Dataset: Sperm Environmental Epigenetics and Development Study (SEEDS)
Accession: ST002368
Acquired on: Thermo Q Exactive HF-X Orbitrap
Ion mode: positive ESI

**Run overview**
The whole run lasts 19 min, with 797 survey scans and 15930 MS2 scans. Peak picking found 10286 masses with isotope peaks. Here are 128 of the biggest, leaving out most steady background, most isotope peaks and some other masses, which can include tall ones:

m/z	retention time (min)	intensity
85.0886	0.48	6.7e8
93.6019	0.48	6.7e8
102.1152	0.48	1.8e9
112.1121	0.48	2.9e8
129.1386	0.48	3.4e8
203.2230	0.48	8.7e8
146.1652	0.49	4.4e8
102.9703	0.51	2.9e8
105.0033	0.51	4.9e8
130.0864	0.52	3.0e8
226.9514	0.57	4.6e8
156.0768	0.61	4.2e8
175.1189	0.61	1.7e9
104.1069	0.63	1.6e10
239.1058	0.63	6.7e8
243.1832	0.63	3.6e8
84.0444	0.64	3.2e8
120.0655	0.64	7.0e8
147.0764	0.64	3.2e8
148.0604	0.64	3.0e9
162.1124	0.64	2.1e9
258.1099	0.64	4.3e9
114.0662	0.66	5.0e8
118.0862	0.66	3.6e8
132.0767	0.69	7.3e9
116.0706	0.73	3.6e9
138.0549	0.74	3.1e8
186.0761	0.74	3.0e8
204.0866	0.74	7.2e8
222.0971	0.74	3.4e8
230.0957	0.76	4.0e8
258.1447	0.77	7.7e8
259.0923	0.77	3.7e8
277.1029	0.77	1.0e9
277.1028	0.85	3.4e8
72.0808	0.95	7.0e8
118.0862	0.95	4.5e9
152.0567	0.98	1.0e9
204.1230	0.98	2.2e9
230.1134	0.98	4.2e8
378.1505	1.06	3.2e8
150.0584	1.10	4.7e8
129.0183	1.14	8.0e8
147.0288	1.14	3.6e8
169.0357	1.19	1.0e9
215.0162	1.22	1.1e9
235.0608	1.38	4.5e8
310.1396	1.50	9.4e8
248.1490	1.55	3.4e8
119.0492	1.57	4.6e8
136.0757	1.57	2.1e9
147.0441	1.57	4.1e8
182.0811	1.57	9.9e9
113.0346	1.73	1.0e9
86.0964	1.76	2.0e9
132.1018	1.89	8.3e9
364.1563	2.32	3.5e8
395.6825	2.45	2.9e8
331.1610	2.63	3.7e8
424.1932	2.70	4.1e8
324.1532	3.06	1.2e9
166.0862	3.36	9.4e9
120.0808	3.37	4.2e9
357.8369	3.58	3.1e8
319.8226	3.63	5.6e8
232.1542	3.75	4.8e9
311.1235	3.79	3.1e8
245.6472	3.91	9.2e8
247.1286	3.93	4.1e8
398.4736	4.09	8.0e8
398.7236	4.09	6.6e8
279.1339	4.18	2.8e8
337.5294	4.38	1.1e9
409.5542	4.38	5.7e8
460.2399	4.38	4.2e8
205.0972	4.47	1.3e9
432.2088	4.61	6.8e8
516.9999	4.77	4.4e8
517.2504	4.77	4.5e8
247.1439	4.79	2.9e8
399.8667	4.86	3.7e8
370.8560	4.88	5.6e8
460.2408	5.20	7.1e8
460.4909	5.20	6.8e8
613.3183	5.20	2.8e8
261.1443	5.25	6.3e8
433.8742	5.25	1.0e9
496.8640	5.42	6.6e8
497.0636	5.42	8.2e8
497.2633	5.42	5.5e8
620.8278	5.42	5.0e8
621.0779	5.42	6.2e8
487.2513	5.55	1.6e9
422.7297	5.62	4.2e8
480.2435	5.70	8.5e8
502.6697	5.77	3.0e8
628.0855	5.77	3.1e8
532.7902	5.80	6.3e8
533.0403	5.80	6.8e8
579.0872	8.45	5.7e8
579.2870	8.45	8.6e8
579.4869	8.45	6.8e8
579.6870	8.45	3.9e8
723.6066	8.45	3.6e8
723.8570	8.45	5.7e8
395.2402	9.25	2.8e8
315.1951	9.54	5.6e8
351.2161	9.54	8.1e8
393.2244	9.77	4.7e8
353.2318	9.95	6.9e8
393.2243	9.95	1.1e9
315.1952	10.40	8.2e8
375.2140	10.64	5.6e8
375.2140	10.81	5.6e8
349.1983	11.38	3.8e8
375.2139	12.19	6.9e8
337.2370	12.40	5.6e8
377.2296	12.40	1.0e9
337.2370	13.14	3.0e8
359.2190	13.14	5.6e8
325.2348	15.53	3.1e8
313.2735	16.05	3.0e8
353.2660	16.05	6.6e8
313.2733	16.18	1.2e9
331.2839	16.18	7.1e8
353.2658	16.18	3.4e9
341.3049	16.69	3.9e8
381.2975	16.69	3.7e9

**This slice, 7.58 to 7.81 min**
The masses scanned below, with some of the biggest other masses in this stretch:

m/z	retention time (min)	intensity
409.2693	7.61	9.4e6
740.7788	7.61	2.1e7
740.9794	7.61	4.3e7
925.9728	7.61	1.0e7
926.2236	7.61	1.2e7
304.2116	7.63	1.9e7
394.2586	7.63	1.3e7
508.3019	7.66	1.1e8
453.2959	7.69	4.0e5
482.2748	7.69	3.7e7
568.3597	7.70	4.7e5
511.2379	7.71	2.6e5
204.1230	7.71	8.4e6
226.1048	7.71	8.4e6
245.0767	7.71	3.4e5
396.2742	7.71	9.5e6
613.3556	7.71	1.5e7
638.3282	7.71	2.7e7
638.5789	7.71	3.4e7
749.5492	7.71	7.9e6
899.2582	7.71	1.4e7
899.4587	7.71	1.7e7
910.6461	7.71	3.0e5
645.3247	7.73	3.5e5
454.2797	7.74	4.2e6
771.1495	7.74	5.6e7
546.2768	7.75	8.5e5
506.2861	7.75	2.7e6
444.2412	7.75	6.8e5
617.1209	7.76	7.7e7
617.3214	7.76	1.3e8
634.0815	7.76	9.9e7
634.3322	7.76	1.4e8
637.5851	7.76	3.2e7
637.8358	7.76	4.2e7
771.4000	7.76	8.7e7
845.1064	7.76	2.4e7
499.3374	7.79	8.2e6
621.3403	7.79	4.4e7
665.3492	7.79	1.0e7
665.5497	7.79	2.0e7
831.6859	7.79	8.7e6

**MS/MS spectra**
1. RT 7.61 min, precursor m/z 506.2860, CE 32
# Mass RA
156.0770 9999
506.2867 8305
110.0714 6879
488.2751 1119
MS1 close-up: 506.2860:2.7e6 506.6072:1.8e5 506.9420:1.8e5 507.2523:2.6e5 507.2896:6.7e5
C26H40N3O7+; most likely C26H39N3O7 as [M+H]+. No structure assigned. (p = 0.83)

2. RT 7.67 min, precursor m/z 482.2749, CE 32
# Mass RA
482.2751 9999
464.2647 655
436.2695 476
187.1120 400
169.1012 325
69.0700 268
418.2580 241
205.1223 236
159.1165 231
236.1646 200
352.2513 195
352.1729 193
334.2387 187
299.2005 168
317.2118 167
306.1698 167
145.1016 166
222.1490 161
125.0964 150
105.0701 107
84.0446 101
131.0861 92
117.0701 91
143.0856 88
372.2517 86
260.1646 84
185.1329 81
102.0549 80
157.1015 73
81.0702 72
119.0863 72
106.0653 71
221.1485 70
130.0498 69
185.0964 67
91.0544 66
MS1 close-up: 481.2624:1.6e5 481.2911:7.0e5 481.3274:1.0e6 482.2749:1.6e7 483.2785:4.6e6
Ion formula C25H40NO8+; adduct and structure open. (p = 0.96)

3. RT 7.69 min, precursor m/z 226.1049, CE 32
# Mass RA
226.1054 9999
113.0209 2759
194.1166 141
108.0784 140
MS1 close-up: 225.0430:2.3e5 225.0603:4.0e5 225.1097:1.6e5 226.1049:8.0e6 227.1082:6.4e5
C9H17NNaO4+; most likely C9H17NO4 as [M+Na]+. No structure assigned. (p = 0.99). Likely class: Carboxylic acids and derivatives.
Structure candidates for C9H17NO4 [M+Na]+, most likely first:
- N-Lactoyl-leucine (N-Lac-Leu), CC(C)CC(NC(=O)C(C)O)C(=O)O 0.15
- none of these 0.85

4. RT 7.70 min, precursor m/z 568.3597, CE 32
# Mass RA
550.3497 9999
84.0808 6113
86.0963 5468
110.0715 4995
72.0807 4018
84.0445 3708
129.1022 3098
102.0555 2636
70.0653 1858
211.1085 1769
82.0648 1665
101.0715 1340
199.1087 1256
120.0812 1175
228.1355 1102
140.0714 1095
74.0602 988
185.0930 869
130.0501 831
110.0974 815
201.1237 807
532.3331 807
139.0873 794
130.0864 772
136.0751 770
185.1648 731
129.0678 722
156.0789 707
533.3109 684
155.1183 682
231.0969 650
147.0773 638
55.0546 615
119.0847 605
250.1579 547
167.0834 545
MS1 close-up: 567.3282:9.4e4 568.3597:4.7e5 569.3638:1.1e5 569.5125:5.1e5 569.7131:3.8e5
Mass differences fit H2O to 550.3497. Small ions: 110.0715 C5H8N3+, 86.0963 C5H12N+, 84.0808 C5H10N+, 84.0445 C4H6NO+, 72.0807 C4H10N+. Commonly read as 110.0715 (histidine immonium), 86.0963 (leucine or isoleucine immonium), 84.0808 (lysine or pipecolate immonium), though other structures fit.

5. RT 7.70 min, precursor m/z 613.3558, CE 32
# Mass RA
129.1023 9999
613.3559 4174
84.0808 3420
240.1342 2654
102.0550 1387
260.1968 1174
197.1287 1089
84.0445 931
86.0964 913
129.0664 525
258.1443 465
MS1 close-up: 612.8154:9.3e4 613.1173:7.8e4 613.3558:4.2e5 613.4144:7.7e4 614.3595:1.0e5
C28H49N6O9+; most likely C28H48N6O9 as [M+H]+. No structure assigned. (p = 0.77)

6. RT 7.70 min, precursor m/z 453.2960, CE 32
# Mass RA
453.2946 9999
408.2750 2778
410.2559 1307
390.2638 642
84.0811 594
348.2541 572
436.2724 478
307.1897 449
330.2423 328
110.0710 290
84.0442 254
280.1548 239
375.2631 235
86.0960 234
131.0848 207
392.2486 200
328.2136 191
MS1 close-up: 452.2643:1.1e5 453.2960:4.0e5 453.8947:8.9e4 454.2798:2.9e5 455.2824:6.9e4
Mass differences fit CH3NO to 408.2750. Small ions: 110.0710 C5H8N3+, 86.0960 C5H12N+, 84.0811 C5H10N+, 84.0442 C4H6NO+. Commonly read as 84.0811 (lysine or pipecolate immonium), though other structures fit.

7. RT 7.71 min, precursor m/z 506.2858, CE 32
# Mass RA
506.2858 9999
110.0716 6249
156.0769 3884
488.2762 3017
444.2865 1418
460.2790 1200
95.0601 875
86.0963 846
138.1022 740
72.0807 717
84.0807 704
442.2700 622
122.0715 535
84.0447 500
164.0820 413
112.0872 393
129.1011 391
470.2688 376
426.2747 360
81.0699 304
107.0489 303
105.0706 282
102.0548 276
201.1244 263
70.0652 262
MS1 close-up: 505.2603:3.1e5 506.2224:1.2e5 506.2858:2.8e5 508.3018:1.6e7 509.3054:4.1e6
C26H40N3O7+; most likely C26H39N3O7 as [M+H]+. No structure assigned. (p = 0.75) The spectrum may be mixed.

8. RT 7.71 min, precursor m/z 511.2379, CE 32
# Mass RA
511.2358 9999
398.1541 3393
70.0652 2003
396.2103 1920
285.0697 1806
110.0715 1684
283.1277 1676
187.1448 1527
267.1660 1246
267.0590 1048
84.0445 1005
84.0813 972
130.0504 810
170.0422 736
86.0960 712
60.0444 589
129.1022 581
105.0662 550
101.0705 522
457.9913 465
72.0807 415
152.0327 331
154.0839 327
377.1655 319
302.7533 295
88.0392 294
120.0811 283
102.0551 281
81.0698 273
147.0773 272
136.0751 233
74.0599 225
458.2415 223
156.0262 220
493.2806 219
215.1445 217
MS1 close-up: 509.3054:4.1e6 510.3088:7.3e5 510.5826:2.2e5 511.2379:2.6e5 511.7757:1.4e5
C21H36N4NaO9+; most likely C21H36N4O9 as [M+Na]+. No structure assigned. (p = 0.96) Likely class: Polypeptides.

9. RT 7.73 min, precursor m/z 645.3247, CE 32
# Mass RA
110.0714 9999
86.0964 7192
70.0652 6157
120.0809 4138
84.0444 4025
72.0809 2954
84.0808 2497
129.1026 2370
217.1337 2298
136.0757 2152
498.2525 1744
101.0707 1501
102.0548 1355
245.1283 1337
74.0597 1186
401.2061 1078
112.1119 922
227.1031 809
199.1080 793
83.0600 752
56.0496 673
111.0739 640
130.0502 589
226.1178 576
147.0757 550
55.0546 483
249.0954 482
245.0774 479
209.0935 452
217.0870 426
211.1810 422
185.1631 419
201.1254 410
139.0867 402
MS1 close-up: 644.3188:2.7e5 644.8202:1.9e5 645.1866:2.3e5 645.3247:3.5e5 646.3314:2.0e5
Small ions: 120.0809 C8H10N+, 110.0714 C5H8N3+, 86.0964 C5H12N+, 84.0444 C4H6NO+, 70.0652 C4H8N+. Commonly read as 120.0809 (phenylalanine immonium), 110.0714 (histidine immonium), 86.0964 (leucine or isoleucine immonium), though other structures fit. The spectrum may be mixed.

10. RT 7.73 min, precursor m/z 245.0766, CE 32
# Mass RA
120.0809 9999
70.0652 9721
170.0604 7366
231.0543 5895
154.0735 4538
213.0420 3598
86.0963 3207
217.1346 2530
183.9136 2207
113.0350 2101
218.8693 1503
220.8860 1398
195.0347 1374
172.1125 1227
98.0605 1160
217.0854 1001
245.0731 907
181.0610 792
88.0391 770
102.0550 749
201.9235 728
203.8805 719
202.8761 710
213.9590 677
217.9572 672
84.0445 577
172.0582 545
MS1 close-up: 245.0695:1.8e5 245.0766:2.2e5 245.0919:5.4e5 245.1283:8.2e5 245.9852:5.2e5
Ion formula probably C9H13N2O6+. The call may need more than this one scan. The spectrum may be mixed.

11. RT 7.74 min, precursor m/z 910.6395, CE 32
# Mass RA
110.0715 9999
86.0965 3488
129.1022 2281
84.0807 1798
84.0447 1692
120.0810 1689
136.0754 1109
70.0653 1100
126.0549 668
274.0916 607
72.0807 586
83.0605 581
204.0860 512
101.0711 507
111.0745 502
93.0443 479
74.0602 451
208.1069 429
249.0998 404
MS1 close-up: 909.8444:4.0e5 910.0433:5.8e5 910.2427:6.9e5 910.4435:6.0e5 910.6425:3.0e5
Small ions: 129.1022 C6H13N2O+, 110.0715 C5H8N3+, 86.0965 C5H12N+, 84.0807 C5H10N+, 84.0447 C4H6NO+. Commonly read as 110.0715 (histidine immonium), 86.0965 (leucine or isoleucine immonium), 84.0807 (lysine or pipecolate immonium), though other structures fit. The spectrum may be mixed.

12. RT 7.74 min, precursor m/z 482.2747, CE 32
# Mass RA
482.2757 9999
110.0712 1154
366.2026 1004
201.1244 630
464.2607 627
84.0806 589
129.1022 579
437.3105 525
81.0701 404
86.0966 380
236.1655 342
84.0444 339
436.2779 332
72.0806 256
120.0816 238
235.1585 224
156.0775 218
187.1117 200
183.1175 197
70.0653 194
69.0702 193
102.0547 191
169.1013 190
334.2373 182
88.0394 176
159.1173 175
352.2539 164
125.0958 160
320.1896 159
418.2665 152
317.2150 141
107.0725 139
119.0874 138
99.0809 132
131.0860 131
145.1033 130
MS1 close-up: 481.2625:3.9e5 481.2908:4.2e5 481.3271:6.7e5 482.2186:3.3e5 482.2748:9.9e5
C25H40NO8+; most likely C25H39NO8 as [M+H]+. No structure assigned. A better scan would help confirm this. (p = 0.78)

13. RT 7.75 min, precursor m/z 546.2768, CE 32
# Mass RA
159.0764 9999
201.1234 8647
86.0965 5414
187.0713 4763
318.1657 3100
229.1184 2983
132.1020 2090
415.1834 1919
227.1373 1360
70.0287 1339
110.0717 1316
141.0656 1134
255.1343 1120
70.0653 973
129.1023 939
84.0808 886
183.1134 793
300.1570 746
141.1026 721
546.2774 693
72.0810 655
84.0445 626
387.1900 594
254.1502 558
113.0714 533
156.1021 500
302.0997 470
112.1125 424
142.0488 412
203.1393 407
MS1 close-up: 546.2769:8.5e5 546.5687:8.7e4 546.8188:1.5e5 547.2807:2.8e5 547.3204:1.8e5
C23H40N5O10+; most likely C23H39N5O10 as [M+H]+. No structure assigned. (p = 1.00)

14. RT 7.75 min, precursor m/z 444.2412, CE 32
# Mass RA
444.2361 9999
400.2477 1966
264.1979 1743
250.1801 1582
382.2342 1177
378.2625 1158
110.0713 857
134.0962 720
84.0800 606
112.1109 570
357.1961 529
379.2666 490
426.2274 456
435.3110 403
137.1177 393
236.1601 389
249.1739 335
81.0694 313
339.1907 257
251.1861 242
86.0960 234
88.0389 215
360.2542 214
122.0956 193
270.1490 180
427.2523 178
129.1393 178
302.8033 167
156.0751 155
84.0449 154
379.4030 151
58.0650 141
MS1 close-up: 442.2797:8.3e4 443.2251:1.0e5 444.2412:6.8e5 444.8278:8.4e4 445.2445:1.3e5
Small ions: 134.0962 C9H12N+, 110.0713 C5H8N3+, 88.0389 C3H6NO2+, 86.0960 C5H12N+, 81.0694 C6H9+. Commonly read as 110.0713 (histidine immonium), though other structures fit.

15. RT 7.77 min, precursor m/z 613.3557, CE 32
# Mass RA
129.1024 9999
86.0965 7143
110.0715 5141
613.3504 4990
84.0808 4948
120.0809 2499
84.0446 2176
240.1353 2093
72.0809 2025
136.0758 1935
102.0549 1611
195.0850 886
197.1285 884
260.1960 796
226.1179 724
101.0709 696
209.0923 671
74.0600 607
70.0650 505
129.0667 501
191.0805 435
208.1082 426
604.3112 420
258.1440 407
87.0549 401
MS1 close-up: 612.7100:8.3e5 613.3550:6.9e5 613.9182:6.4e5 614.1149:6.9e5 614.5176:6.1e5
C28H49N6O9+; most likely C28H48N6O9 as [M+H]+. No structure assigned. (p = 0.77) The spectrum may be mixed.

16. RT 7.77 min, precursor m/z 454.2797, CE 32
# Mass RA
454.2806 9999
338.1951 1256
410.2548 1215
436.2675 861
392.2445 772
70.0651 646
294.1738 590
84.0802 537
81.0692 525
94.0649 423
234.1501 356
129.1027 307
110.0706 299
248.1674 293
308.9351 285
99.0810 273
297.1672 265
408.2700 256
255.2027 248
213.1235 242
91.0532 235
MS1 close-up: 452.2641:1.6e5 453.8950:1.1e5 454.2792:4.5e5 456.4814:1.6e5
Ion formula probably C24H40NO7+.

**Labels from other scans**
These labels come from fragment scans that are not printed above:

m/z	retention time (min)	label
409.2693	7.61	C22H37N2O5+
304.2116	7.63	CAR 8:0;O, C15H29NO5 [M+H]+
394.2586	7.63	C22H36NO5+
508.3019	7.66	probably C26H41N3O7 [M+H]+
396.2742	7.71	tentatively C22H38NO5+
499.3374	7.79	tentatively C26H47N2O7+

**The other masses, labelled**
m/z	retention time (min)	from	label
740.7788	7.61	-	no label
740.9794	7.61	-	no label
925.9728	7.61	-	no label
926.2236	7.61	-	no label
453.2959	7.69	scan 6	no label
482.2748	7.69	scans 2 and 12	probably C25H39NO8 [M+H]+
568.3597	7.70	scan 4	no label
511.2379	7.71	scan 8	probably C21H36N4O9 [M+Na]+
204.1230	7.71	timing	probably [M+H]+ of the molecule that gives 226.1048 (C9H17NO4)
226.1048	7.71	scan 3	probably C9H17NO4 [M+Na]+
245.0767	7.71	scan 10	tentatively C9H13N2O6+ (the spectrum may be mixed)
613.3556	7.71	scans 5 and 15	probably C28H48N6O9 [M+H]+
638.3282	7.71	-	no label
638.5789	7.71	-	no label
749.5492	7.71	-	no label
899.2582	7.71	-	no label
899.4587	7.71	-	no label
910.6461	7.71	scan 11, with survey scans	probably an isotope peak of 909.6458
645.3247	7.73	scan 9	no label
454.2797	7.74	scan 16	tentatively C24H40NO7+
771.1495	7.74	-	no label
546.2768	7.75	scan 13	probably C23H39N5O10 [M+H]+
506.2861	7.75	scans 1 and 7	probably C26H39N3O7 [M+H]+
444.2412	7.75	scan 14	no label
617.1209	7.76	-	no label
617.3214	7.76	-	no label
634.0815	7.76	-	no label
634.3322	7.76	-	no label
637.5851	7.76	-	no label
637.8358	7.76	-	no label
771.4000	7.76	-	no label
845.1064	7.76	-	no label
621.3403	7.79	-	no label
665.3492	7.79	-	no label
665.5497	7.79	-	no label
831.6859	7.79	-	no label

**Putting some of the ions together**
- At 7.71 min, 2 masses probably come from one molecule, C9H17NO4: 226.1048 [M+Na]+ and 204.1230 [M+H]+.